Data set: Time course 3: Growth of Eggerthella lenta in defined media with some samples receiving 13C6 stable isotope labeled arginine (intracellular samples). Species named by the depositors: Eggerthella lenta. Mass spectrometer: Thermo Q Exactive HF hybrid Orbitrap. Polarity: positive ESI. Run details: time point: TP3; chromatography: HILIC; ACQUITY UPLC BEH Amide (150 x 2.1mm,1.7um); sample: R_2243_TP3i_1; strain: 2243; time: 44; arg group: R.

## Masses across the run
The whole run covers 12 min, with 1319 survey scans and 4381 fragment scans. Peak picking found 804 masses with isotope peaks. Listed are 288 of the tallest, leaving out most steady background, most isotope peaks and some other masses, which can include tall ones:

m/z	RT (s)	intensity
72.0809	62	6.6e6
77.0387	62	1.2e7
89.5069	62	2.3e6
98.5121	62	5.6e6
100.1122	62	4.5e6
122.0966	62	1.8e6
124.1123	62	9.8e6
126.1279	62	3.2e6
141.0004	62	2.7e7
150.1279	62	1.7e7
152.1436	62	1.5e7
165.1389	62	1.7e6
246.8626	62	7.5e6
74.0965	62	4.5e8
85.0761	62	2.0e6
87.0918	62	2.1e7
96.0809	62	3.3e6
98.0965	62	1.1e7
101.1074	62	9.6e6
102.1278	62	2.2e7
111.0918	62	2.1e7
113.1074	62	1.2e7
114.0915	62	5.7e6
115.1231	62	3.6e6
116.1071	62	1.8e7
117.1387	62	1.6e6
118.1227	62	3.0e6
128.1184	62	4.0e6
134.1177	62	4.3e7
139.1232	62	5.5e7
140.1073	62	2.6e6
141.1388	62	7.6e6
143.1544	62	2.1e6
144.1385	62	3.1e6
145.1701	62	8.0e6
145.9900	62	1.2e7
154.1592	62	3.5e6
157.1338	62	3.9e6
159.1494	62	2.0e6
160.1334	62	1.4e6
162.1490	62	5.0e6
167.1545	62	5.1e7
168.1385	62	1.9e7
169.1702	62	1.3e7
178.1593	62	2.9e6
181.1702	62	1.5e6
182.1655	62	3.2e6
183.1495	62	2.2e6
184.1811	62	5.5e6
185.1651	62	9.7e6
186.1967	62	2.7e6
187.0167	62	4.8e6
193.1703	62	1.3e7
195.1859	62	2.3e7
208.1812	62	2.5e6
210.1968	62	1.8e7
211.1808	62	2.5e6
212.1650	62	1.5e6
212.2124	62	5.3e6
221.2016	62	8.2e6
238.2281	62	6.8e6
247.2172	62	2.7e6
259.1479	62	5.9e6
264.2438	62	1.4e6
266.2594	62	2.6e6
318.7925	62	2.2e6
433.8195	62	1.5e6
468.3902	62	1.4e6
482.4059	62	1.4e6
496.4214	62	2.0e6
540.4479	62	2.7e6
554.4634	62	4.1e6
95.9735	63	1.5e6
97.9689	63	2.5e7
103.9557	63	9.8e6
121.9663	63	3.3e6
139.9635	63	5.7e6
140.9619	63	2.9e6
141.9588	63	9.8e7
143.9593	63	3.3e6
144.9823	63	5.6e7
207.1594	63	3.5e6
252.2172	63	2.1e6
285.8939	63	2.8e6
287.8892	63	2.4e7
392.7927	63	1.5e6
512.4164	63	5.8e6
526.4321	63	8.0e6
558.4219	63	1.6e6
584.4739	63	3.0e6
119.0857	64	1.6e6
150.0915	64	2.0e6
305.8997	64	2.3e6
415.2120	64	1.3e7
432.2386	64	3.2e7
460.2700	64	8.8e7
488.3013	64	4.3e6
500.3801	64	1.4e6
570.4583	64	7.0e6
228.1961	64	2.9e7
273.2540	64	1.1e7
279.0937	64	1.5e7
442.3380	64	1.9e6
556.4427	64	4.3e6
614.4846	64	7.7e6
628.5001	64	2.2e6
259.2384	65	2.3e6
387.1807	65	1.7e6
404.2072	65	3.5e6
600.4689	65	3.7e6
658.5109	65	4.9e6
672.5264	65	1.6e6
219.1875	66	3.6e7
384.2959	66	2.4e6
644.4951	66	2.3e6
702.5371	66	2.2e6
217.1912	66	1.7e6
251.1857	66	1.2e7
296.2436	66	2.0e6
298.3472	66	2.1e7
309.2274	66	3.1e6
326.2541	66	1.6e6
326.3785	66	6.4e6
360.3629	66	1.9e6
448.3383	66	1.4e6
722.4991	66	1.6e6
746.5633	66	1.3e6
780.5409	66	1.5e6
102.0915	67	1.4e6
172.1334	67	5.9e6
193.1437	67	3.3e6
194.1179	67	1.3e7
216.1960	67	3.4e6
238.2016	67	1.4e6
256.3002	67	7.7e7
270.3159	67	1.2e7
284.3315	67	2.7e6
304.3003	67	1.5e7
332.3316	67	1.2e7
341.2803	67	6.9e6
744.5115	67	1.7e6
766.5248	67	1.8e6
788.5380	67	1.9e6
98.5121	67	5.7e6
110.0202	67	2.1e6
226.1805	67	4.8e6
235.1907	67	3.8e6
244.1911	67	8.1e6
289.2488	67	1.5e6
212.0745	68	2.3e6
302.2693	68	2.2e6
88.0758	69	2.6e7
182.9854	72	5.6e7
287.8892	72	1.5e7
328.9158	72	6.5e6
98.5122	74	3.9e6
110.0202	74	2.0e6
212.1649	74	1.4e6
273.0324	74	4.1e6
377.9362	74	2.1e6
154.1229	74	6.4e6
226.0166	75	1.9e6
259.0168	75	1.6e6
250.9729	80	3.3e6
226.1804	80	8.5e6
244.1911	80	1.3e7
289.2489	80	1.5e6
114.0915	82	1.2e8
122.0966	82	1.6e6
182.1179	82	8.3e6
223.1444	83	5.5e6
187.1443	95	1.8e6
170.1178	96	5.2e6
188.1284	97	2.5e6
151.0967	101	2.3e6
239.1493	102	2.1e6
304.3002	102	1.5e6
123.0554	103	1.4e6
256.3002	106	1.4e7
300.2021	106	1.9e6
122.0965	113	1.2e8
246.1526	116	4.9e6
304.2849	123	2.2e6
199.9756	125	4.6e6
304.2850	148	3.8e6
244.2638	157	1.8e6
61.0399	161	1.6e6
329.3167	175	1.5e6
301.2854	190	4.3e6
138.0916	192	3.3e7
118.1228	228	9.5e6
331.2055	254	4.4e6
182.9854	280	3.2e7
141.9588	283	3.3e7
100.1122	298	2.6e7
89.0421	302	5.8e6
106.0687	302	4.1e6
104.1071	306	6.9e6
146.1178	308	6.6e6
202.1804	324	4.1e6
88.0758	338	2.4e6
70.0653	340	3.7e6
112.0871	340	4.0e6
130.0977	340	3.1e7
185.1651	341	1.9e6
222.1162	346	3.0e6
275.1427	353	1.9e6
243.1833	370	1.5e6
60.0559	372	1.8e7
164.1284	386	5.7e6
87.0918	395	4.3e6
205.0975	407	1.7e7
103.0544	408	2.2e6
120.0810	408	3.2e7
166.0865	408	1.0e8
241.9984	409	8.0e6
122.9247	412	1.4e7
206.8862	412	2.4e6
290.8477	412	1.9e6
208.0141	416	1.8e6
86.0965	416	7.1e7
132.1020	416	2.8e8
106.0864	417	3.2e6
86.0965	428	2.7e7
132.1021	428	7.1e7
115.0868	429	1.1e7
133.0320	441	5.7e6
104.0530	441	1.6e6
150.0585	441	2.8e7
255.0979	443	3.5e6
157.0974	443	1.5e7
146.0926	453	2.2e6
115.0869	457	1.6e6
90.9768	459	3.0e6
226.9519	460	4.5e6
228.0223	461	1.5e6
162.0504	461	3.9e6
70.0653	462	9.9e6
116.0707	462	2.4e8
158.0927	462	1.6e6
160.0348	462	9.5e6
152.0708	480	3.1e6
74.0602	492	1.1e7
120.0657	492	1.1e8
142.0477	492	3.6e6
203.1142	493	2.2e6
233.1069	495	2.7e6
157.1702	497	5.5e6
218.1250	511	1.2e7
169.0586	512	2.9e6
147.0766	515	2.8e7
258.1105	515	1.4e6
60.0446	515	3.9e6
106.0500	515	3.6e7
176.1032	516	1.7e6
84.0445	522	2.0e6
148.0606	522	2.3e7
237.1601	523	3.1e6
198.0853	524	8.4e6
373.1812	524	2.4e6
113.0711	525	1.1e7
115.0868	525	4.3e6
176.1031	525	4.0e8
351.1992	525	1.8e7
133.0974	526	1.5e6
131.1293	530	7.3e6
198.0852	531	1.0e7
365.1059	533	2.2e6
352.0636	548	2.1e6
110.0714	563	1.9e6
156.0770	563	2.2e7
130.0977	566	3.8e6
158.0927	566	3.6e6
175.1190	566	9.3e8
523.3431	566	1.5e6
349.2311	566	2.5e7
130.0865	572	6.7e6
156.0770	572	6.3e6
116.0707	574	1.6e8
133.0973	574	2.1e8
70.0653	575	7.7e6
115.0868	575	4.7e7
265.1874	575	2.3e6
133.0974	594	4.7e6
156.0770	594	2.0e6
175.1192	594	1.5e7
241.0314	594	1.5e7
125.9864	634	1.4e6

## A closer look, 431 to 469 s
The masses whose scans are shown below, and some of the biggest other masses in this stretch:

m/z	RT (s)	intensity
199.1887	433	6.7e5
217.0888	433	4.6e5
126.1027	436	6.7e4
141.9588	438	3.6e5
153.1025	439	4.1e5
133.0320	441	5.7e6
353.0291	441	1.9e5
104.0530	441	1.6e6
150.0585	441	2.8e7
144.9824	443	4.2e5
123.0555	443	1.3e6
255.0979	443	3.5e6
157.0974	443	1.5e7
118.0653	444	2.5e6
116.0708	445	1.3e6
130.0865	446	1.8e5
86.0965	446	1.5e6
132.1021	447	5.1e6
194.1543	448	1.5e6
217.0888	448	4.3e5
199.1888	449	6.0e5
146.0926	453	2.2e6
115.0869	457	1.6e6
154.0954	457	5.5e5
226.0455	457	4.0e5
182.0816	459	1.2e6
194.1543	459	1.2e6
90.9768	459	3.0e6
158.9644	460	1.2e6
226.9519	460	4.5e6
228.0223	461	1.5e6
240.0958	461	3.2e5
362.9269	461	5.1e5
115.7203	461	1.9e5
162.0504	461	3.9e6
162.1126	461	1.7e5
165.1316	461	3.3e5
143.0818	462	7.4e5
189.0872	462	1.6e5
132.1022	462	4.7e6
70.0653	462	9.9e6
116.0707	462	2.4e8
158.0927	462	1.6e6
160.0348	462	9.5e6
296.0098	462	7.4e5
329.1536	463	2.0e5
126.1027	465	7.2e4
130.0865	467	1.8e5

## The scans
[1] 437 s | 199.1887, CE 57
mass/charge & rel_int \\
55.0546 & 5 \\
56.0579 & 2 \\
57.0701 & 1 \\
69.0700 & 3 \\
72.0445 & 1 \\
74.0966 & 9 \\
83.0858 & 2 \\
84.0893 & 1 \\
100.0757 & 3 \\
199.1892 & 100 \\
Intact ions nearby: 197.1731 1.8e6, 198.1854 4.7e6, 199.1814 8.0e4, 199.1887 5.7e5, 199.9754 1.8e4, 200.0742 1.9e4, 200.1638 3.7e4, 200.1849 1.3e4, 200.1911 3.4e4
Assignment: Low-mass fragments fit 74.0966 C4H12N+. No confident formula. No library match.

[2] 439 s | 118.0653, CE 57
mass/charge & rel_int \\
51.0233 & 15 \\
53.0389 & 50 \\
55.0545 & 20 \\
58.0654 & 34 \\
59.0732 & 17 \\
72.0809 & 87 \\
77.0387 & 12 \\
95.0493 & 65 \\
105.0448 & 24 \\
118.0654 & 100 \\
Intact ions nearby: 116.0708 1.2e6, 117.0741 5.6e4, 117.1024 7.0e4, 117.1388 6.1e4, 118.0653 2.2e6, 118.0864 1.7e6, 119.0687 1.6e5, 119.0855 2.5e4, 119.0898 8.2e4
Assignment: The ion is C8H8N+.

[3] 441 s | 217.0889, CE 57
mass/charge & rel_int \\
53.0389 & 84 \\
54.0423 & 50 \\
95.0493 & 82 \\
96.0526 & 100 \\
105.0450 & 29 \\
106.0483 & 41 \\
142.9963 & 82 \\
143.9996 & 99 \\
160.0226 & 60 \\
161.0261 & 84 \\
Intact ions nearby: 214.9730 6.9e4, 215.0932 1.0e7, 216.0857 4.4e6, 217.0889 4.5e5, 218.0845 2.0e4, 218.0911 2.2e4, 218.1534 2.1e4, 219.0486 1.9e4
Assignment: Probably not a sample metabolite as such: magnesium adduct ion, MgC4H16N3O4Na+.

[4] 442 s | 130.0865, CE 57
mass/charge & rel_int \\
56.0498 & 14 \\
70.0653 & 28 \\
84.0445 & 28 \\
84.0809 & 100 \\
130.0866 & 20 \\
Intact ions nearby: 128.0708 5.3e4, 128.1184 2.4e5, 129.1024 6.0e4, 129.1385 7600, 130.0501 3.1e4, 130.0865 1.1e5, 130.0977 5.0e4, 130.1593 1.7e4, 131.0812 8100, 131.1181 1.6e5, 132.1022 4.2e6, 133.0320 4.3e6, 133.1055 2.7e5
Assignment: [M+H]+ of C6H11NO2; best candidate, uncertain: Pipecolic acid, O=C(O)C1CCCCN1.
Structure candidates for C6H11NO2 [M+H]+, most likely first:
Pipecolic acid, O=C(O)C1CCCCN1 (0.69)
something else (0.31)
Annotated peaks:
m/z 56.0498 C3H6N+ (C3H6O2 lost)
m/z 70.0653 C4H8N+ (C2H4O2 lost)
m/z 84.0445 C4H6NO+ (C2H6O lost)
m/z 84.0809 C5H10N+ (CH2O2 lost)
m/z 130.0866 precursor

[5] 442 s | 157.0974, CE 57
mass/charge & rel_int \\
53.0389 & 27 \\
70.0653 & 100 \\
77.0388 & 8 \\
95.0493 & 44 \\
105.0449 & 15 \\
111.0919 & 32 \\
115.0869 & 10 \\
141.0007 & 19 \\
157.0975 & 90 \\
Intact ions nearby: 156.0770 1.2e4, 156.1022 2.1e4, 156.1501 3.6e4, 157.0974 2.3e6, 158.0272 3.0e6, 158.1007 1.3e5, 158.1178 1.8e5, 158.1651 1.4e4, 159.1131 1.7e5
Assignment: Likely formula C7H12N2O2 ([M+H]+, ion C7H13N2O2+).
Annotated peaks:
m/z 53.0389 C4H5+
m/z 70.0653 C4H8N+ (C3H5NO2 lost)
m/z 77.0388 C6H5+
m/z 95.0493 C6H7O+ (CH6N2O lost)
m/z 105.0449 C6H5N2+
m/z 111.0919 C6H11N2+ (CH2O2 lost)
m/z 115.0869 C5H11N2O+ (C2H2O lost)
m/z 157.0975 precursor

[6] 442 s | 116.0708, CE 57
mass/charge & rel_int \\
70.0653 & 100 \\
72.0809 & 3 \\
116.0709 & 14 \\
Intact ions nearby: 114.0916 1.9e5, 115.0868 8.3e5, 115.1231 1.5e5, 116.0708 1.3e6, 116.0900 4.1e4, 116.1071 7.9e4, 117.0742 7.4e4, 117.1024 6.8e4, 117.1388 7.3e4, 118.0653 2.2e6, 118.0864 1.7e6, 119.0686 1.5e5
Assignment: Likely formula C5H9NO2 ([M+H]+, ion C5H10NO2+).
Structure candidates for C5H9NO2 [M+H]+, most likely first:
Proline, O=C(O)C1CCCN1 (0.32)
Allylglycine, C=CCC(N)C(=O)O (0.04)
2-amino-3-methylbut-3-enoic acid, C=C(C)C(N)C(=O)O (0.03)
something else (0.61)
Annotated peaks:
m/z 70.0653 C4H8N+ (CH2O2 lost)
m/z 116.0709 precursor

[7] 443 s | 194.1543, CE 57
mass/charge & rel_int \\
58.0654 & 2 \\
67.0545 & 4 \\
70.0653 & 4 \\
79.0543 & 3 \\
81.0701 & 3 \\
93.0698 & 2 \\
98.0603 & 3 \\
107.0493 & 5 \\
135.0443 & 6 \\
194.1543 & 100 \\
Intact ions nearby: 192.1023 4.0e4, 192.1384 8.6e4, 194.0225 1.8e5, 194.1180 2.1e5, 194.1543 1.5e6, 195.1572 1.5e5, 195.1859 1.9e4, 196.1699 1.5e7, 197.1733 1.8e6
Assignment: Likely formula C12H19NO ([M+H]+, ion C12H20NO+).
Structure candidates for C12H19NO [M+H]+, most likely first:
1-azatricyclo[7.3.1.05,13]tridecan-2-one, O=C1CCC2CCCC3CCCN1C32 (0.17)
something else (0.83)
Annotated peaks:
m/z 58.0654 C3H8N+
m/z 67.0545 C5H7+
m/z 70.0653 C4H8N+
m/z 79.0543 C6H7+
m/z 81.0701 C6H9+
m/z 93.0698 C7H9+
m/z 98.0603 C5H8NO+ (C7H12 lost)
m/z 107.0493 C7H7O+ (C5H13N lost)
m/z 194.1543 precursor

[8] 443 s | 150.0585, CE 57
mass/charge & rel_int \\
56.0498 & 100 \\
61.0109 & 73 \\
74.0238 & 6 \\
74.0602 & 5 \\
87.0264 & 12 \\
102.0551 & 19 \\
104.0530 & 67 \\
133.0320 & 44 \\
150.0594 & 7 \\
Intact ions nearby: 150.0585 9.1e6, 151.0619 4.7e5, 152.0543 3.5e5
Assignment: Putatively Methionine (C5H11NO2S, [M+H]+): CSCCC(N)C(=O)O.
Annotated peaks:
m/z 56.0498 C3H6N+ (C2H6O2S lost)
m/z 61.0109 C2H5S+ (C3H7NO2 lost)
m/z 74.0238 C2H4NO2+ (C3H8S lost)
m/z 74.0602 C3H8NO+ (C2H4OS lost)
m/z 87.0264 C4H7S+ (CH5NO2 lost)
m/z 102.0551 C4H8NO2+ (CH4S lost)
m/z 104.0530 C4H10NS+ (CH2O2 lost)
m/z 133.0320 C5H9O2S+ (NH3 lost)
m/z 150.0594 precursor

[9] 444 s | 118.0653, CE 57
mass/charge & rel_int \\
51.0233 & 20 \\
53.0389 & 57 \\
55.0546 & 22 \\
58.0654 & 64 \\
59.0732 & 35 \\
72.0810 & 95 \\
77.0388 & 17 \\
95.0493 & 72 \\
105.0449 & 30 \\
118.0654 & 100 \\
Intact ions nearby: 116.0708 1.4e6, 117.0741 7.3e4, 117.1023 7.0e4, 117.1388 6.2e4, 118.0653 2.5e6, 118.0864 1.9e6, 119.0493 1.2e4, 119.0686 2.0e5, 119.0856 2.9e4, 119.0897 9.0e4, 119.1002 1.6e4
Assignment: The ion is C8H8N+.

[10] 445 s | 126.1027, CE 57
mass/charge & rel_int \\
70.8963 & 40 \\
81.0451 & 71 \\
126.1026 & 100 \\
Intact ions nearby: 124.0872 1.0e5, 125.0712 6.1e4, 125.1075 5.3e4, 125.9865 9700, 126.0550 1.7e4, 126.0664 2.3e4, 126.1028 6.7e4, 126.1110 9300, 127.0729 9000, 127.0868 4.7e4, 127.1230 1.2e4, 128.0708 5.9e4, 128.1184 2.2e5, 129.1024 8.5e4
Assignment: Likely formula C6H11N3 ([M+H]+, ion C6H12N3+). This scan alone may not settle the call.
Structure candidates for C6H11N3 [M+H]+, most likely first:
2-ethyl-5-methylpyrazol-3-amine, CCn1nc(C)cc1N (0.11)
1-ethyl-5-methylpyrazol-4-amine, CCn1ncc(N)c1C (0.06)
1-ethyl-4-methylpyrazol-5-amine, CCn1ncc(C)c1N (0.03)
something else (0.80)
Annotated peaks:
m/z 81.0451 C4H5N2+ (C2H7N lost)
m/z 126.1026 precursor

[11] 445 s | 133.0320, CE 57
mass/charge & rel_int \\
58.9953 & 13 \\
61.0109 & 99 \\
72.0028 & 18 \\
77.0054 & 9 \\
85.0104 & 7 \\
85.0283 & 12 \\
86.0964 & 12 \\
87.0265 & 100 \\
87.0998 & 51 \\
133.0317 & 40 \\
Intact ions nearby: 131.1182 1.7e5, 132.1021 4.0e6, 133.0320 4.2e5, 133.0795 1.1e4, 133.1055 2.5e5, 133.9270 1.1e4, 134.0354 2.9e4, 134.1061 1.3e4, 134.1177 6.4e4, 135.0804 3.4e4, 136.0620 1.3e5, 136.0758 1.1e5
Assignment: Appears at about the same time as scan 8, and the two masses fit one molecule, C5H11NO2S, as [M+H]+ there and [M+H-NH3]+ here. Going by this scan only: Neutral losses: CH2O2 to 87.0265, CH4S to 85.0283. Low-mass fragments fit 85.0283 C4H5O2+. No confident formula. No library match.

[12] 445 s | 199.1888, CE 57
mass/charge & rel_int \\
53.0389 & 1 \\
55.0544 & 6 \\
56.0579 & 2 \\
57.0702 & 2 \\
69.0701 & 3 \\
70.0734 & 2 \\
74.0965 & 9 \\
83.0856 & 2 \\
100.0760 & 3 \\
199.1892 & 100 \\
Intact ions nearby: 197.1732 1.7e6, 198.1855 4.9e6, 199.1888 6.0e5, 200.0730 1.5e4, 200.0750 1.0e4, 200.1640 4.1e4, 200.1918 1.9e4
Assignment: Low-mass fragments fit 74.0965 C4H12N+. No confident formula. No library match.

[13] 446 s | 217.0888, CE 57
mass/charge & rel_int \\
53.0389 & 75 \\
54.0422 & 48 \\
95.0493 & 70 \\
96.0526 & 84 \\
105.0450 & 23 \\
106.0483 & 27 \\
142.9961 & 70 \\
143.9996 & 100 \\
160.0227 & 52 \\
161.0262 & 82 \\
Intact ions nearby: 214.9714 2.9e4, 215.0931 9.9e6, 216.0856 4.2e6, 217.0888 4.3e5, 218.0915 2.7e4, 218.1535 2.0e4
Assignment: Probably not a sample metabolite as such: magnesium adduct ion, MgC4H16N3O4Na+.

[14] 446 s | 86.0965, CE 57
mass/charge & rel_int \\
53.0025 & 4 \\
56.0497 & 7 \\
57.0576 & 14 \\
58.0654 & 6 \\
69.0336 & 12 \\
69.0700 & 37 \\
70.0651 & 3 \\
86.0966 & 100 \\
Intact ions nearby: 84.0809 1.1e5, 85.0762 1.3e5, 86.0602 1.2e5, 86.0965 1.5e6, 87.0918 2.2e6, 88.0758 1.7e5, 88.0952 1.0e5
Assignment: Likely formula C5H11N ([M+H]+, ion C5H12N+).
Structure candidates for C5H11N [M+H]+, most likely first:
pentan-2-imine, CCCC(C)=N (0.07)
Piperidine, C1CCNCC1 (0.07)
something else (0.86)
Annotated peaks:
m/z 56.0497 C3H6N+ (C2H6 lost)
m/z 58.0654 C3H8N+ (C2H4 lost)
m/z 69.0700 C5H9+ (NH3 lost)
m/z 70.0651 C4H8N+ (CH4 lost)
m/z 86.0966 precursor

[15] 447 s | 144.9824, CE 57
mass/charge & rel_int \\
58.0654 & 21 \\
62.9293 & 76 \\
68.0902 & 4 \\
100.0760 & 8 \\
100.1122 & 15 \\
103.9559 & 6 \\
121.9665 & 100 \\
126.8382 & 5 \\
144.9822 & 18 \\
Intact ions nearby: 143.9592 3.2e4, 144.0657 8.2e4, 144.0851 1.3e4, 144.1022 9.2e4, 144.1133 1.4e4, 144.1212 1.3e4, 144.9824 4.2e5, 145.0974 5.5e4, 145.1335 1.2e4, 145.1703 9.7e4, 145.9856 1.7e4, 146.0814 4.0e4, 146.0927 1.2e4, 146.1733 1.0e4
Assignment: Reads as inorganic or metal-containing ion. This scan alone may not settle the call.

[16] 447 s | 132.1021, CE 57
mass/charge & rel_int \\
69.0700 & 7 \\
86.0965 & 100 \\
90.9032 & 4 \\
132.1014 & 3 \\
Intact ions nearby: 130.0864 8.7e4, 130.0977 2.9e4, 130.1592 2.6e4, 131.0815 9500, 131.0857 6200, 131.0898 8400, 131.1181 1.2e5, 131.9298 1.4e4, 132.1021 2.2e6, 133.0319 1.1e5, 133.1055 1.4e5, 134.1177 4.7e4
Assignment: Likely formula C6H13NO2 ([M+H]+, ion C6H14NO2+).
Annotated peaks:
m/z 69.0700 C5H9+ (CH5NO2 lost)
m/z 86.0965 C5H12N+ (CH2O2 lost)
m/z 132.1014 precursor

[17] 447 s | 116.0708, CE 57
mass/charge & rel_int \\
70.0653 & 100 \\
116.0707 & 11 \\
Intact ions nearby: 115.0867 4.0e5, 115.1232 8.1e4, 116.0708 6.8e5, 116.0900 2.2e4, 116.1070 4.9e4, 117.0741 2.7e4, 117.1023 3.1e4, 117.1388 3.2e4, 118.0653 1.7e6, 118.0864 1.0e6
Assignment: Likely formula C5H9NO2 ([M+H]+, ion C5H10NO2+).
Structure candidates for C5H9NO2 [M+H]+, most likely first:
Proline, O=C(O)C1CCCN1 (0.33)
2-amino-3-methylbut-3-enoic acid, C=C(C)C(N)C(=O)O (0.04)
something else (0.63)
Annotated peaks:
m/z 70.0653 C4H8N+ (CH2O2 lost)
m/z 116.0707 precursor

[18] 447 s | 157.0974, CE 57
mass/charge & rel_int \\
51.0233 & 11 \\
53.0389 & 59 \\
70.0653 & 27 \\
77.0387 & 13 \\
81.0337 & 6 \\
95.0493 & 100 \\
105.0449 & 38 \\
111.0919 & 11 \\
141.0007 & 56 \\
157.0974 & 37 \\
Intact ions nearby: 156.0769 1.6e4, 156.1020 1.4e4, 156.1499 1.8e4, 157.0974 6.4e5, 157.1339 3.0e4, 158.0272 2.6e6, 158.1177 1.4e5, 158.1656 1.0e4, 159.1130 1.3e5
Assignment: Likely formula C7H12N2O2 ([M+H]+, ion C7H13N2O2+).
Annotated peaks:
m/z 51.0233 C4H3+
m/z 53.0389 C4H5+
m/z 70.0653 C4H8N+ (C3H5NO2 lost)
m/z 77.0387 C6H5+
m/z 81.0337 C5H5O+ (C2H8N2O lost)
m/z 95.0493 C6H7O+ (CH6N2O lost)
m/z 105.0449 C6H5N2+
m/z 111.0919 C6H11N2+ (CH2O2 lost)
m/z 157.0974 precursor

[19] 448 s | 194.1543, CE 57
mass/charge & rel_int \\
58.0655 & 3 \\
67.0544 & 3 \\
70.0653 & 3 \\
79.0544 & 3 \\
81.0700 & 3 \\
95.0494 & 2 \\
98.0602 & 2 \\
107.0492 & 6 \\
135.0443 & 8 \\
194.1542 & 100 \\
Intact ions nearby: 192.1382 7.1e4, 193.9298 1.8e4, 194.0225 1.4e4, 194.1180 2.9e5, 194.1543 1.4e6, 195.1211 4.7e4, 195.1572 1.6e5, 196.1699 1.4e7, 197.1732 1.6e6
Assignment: Likely formula C12H19NO ([M+H]+, ion C12H20NO+).
Structure candidates for C12H19NO [M+H]+, most likely first:
1-azatricyclo[7.3.1.05,13]tridecan-2-one, O=C1CCC2CCCC3CCCN1C32 (0.17)
something else (0.83)
Annotated peaks:
m/z 58.0655 C3H8N+
m/z 67.0544 C5H7+
m/z 70.0653 C4H8N+
m/z 79.0544 C6H7+
m/z 81.0700 C6H9+
m/z 95.0494 C6H7O+ (C6H13N lost)
m/z 98.0602 C5H8NO+ (C7H12 lost)
m/z 107.0492 C7H7O+ (C5H13N lost)
m/z 194.1542 precursor

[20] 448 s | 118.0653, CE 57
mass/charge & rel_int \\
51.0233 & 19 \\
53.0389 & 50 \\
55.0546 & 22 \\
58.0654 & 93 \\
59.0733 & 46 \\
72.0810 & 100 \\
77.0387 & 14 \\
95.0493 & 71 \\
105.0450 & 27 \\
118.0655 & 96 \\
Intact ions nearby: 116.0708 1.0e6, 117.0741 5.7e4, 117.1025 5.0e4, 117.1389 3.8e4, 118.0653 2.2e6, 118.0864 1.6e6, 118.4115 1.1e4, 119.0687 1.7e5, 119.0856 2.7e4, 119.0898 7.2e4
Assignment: The ion is C8H8N+.

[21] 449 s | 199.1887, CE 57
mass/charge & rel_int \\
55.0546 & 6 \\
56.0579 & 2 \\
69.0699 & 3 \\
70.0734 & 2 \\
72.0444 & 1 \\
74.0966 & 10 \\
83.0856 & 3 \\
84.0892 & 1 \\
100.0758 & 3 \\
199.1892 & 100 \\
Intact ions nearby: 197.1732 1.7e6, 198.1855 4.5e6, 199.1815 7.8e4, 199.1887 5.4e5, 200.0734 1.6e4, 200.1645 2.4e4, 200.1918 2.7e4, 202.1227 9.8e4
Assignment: Low-mass fragments fit 74.0966 C4H12N+. No confident formula. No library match.

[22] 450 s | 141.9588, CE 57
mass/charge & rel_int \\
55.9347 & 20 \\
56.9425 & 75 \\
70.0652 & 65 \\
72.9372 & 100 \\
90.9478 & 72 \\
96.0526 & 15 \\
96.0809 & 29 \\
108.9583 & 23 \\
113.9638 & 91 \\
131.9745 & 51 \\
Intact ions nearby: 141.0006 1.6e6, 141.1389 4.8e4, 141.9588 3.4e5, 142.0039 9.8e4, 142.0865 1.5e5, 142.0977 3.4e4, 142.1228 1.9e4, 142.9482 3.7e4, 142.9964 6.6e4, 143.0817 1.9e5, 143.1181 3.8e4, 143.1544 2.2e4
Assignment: Reads as inorganic or metal-containing ion.

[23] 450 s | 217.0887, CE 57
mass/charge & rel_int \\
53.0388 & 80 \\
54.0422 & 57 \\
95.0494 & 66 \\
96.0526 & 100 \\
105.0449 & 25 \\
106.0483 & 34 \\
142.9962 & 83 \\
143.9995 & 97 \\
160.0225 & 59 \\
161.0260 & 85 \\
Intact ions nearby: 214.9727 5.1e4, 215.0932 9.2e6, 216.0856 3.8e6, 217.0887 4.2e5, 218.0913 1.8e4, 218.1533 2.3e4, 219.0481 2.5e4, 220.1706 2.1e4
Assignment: Probably not a sample metabolite as such: magnesium adduct ion, MgC4H16N3O4Na+.

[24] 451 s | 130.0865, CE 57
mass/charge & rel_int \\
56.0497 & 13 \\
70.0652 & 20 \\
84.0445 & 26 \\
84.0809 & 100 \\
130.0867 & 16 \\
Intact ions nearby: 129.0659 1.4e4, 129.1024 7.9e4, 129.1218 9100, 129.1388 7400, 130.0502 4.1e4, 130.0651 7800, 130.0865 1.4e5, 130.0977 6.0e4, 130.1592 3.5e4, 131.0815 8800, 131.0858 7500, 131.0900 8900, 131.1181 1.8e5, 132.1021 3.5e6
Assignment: [M+H]+ of C6H11NO2; best candidate, uncertain: Pipecolic acid, O=C(O)C1CCCCN1. The spectrum may be mixed.
Structure candidates for C6H11NO2 [M+H]+, most likely first:
Pipecolic acid, O=C(O)C1CCCCN1 (0.69)
something else (0.31)
Annotated peaks:
m/z 56.0497 C3H6N+ (C3H6O2 lost)
m/z 70.0652 C4H8N+ (C2H4O2 lost)
m/z 84.0445 C4H6NO+ (C2H6O lost)
m/z 84.0809 C5H10N+ (CH2O2 lost)
m/z 130.0867 precursor

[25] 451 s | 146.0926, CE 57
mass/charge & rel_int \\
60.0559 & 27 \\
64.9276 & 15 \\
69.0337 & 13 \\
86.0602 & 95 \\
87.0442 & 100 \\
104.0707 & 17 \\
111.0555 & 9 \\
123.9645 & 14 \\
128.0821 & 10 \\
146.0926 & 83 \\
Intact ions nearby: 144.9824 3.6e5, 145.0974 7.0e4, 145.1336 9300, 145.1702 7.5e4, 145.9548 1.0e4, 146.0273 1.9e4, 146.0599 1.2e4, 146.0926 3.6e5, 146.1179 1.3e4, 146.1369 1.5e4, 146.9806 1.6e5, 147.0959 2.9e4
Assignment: [M+H]+, C5H11N3O2, N=C(N)NCCCC(=O)O, 4-guanidinobutanoic acid [level 2].
Annotated peaks:
m/z 69.0337 C4H5O+ (CH7N3O lost)
m/z 86.0602 C4H8NO+ (CH4N2O lost)
m/z 87.0442 C4H7O2+ (CH5N3 lost)
m/z 104.0707 C4H10NO2+ (CH2N2 lost)
m/z 111.0555 C5H7N2O+ (H2O + NH3 lost)
m/z 128.0821 C5H10N3O+ (H2O lost)
m/z 146.0926 precursor

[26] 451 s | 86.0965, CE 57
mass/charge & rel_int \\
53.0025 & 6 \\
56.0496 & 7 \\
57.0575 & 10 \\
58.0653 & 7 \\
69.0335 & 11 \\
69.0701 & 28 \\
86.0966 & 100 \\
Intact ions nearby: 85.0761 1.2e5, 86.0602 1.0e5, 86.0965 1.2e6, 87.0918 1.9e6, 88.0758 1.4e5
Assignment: Likely formula C5H11N ([M+H]+, ion C5H12N+).
Structure candidates for C5H11N [M+H]+, most likely first:
pentan-2-imine, CCCC(C)=N (0.07)
Piperidine, C1CCNCC1 (0.07)
something else (0.86)
Annotated peaks:
m/z 56.0496 C3H6N+ (C2H6 lost)
m/z 58.0653 C3H8N+ (C2H4 lost)
m/z 69.0701 C5H9+ (NH3 lost)
m/z 86.0966 precursor

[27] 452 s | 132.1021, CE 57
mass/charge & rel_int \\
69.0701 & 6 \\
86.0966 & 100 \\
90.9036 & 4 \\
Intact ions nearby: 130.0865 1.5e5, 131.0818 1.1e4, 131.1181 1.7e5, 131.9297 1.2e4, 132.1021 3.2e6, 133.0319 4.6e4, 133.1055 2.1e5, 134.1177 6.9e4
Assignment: Likely formula C6H13NO2 ([M+H]+, ion C6H14NO2+). Likely class: Carboxylic acids and derivatives.
Annotated peaks:
m/z 69.0701 C5H9+ (CH5NO2 lost)
m/z 86.0966 C5H12N+ (CH2O2 lost)

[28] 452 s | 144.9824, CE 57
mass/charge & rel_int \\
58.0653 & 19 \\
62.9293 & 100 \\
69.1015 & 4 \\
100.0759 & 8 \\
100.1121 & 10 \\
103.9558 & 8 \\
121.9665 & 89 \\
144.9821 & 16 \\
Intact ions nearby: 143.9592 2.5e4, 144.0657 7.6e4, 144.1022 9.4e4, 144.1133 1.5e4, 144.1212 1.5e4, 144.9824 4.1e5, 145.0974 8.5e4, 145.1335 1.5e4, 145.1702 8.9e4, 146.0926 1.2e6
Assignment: Reads as inorganic or metal-containing ion.

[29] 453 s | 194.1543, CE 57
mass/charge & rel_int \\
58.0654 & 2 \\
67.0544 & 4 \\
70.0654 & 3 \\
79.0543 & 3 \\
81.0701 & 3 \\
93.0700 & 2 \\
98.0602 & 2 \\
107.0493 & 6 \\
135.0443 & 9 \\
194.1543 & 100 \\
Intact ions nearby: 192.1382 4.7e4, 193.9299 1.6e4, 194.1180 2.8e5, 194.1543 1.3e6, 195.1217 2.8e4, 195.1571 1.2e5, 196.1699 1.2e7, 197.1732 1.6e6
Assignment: Likely formula C12H19NO ([M+H]+, ion C12H20NO+).
Structure candidates for C12H19NO [M+H]+, most likely first:
1-azatricyclo[7.3.1.05,13]tridecan-2-one, O=C1CCC2CCCC3CCCN1C32 (0.17)
something else (0.83)
Annotated peaks:
m/z 58.0654 C3H8N+
m/z 67.0544 C5H7+
m/z 70.0654 C4H8N+
m/z 79.0543 C6H7+
m/z 81.0701 C6H9+
m/z 93.0700 C7H9+
m/z 98.0602 C5H8NO+ (C7H12 lost)
m/z 107.0493 C7H7O+ (C5H13N lost)
m/z 194.1543 precursor

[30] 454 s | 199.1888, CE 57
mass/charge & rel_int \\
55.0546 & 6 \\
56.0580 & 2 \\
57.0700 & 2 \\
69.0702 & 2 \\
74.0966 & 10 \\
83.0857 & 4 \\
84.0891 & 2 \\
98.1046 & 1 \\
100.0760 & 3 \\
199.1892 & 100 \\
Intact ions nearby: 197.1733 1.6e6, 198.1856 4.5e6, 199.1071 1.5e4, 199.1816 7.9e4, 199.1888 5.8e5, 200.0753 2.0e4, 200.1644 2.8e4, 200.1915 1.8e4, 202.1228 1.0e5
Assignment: [M+H]+ of C12H23NO, probably Azacyclotridecan-2-one, O=C1CCCCCCCCCCCN1. The selected precursor is its M+1 isotope peak.

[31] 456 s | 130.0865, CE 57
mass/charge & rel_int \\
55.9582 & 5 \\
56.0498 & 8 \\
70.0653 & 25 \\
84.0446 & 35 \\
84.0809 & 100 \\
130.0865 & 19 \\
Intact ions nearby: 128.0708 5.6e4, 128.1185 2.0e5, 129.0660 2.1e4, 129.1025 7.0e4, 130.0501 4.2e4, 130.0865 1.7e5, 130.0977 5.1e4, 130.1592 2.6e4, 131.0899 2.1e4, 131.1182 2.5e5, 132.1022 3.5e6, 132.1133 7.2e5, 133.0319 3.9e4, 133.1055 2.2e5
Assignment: [M+H]+ of C6H11NO2; best candidate, uncertain: Pipecolic acid, O=C(O)C1CCCCN1.
Structure candidates for C6H11NO2 [M+H]+, most likely first:
Pipecolic acid, O=C(O)C1CCCCN1 (0.69)
something else (0.31)
Annotated peaks:
m/z 56.0498 C3H6N+ (C3H6O2 lost)
m/z 70.0653 C4H8N+ (C2H4O2 lost)
m/z 84.0446 C4H6NO+ (C2H6O lost)
m/z 84.0809 C5H10N+ (CH2O2 lost)
m/z 130.0865 precursor

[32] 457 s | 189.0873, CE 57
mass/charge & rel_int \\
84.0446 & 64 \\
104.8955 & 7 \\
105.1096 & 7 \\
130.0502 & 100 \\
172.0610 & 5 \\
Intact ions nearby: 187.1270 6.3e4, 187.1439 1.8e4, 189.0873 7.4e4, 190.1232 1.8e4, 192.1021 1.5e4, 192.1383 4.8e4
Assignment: [M+H]+ of C7H12N2O4; best candidate, uncertain: Aceglutamide, CC(=O)NC(CCC(N)=O)C(=O)O.
Structure candidates for C7H12N2O4 [M+H]+, most likely first:
Aceglutamide, CC(=O)NC(CCC(N)=O)C(=O)O (0.67)
something else (0.33)
Annotated peaks:
m/z 84.0446 C4H6NO+
m/z 130.0502 C5H8NO3+ (C2H5NO lost)
m/z 172.0610 C7H10NO4+ (NH3 lost)

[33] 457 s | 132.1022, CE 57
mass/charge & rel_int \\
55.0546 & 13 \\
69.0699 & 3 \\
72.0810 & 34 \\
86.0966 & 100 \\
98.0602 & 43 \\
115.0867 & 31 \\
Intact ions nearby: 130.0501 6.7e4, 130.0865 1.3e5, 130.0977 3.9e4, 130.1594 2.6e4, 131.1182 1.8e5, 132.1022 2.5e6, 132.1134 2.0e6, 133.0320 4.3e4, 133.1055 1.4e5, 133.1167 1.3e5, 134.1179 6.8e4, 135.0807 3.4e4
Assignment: [M+H]+ of C6H13NO2; a weak lead is Leucine, CC(C)CC(N)C(=O)O or something close to it.
Annotated peaks:
m/z 55.0546 C4H7+ (C2H7NO2 lost)
m/z 72.0810 C4H10N+ (C2H4O2 lost)
m/z 86.0966 C5H12N+ (CH2O2 lost)
m/z 98.0602 C5H8NO+

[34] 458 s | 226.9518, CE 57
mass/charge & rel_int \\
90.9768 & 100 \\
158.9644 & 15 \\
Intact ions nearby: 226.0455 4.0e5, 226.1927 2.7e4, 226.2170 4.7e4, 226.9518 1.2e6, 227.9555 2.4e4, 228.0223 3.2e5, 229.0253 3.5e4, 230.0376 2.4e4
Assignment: Reads as salt cluster ion. This scan alone may not settle the call.

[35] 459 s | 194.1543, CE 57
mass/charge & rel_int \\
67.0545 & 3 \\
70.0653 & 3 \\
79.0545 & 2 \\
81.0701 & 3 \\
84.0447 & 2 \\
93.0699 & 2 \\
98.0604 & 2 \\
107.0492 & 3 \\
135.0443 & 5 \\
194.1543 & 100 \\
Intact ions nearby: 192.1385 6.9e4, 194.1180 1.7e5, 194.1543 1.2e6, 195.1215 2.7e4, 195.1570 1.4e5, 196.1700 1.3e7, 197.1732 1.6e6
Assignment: Likely formula C12H19NO ([M+H]+, ion C12H20NO+).
Structure candidates for C12H19NO [M+H]+, most likely first:
1-azatricyclo[7.3.1.05,13]tridecan-2-one, O=C1CCC2CCCC3CCCN1C32 (0.17)
something else (0.83)
Annotated peaks:
m/z 67.0545 C5H7+
m/z 70.0653 C4H8N+
m/z 79.0545 C6H7+
m/z 81.0701 C6H9+
m/z 84.0447 C4H6NO+
m/z 93.0699 C7H9+
m/z 98.0604 C5H8NO+ (C7H12 lost)
m/z 107.0492 C7H7O+ (C5H13N lost)
m/z 194.1543 precursor

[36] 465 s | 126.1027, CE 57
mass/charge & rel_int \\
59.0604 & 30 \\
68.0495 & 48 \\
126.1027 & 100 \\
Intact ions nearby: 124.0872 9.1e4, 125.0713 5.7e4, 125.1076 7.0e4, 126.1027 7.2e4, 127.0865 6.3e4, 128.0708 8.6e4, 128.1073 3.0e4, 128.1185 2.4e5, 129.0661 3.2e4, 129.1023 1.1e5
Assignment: Likely formula C6H11N3 ([M+H]+, ion C6H12N3+).
Structure candidates for C6H11N3 [M+H]+, most likely first:
1-Methylhistamine, Cn1cnc(CCN)c1 (0.11)
something else (0.89)
Annotated peaks:
m/z 59.0604 C2H7N2+ (C4H5N lost)
m/z 68.0495 C4H6N+ (C2H6N2 lost)
m/z 126.1027 precursor

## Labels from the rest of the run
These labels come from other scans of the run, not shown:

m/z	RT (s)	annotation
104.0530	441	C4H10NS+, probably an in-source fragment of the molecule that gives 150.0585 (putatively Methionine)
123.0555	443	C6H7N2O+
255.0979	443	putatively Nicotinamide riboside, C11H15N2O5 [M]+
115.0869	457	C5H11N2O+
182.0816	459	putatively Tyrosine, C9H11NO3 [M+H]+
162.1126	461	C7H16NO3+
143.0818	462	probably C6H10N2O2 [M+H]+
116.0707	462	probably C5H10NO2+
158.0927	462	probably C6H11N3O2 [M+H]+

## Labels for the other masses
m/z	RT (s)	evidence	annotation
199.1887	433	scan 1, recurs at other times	no label (perhaps background, or a peak's tail)
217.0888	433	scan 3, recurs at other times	probably a magnesium adduct ion (perhaps background, or a peak's tail)
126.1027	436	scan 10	probably C6H11N3 [M+H]+
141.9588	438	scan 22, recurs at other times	probably an inorganic or metal-containing ion (perhaps background, or a peak's tail)
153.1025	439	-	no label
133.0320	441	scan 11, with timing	probably [M+H-NH3]+ of the molecule that gives 150.0585 (putatively Methionine)
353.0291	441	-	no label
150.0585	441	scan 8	putatively Methionine, C5H11NO2S [M+H]+
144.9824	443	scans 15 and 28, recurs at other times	probably an inorganic or metal-containing ion (perhaps background, or a peak's tail)
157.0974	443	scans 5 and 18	probably C7H12N2O2 [M+H]+
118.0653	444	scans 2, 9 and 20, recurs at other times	probably C8H8N+ (perhaps background, or a peak's tail)
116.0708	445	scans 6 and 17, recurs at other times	probably C5H9NO2 [M+H]+ (perhaps background, or a peak's tail)
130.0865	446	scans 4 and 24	tentatively Pipecolic acid, C6H11NO2 [M+H]+
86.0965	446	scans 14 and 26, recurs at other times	probably C5H11N [M+H]+ (perhaps background, or a peak's tail)
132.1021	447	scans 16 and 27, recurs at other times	probably C6H13NO2 [M+H]+ (perhaps background, or a peak's tail)
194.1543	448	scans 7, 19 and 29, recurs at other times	probably C12H19NO [M+H]+ (perhaps background, or a peak's tail)
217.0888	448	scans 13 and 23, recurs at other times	probably a magnesium adduct ion (perhaps background, or a peak's tail)
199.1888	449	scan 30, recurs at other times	perhaps an isotope peak of C12H24NO+ (perhaps background, or a peak's tail)
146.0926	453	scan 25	putatively 4-guanidinobutanoic acid, C5H11N3O2 [M+H]+
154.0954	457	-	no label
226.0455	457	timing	probably [M+2Na-H]+ of the molecule that gives 182.0816 (putatively Tyrosine)
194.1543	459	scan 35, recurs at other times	probably C12H19NO [M+H]+ (perhaps background, or a peak's tail)
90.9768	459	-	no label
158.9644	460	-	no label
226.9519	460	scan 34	probably a salt cluster ion
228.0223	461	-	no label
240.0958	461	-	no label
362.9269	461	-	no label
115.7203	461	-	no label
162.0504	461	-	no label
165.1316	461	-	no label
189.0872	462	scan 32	tentatively Aceglutamide, C7H12N2O4 [M+H]+
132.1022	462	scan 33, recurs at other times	tentatively Leucine or an isomer, C6H13NO2 [M+H]+ (perhaps background, or a peak's tail)
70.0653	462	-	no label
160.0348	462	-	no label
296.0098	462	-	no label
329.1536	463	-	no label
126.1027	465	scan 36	probably C6H11N3 [M+H]+
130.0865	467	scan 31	tentatively Pipecolic acid, C6H11NO2 [M+H]+

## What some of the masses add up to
- At 441 s, 3 masses probably come from one molecule, putatively Methionine (C5H11NO2S): 150.0585 [M+H]+, 133.0320 [M+H-NH3]+ and 104.0530 fragment.
- At 459 s, 2 masses probably come from one molecule, putatively Tyrosine (C9H11NO3): 182.0816 [M+H]+ and 226.0455 [M+2Na-H]+.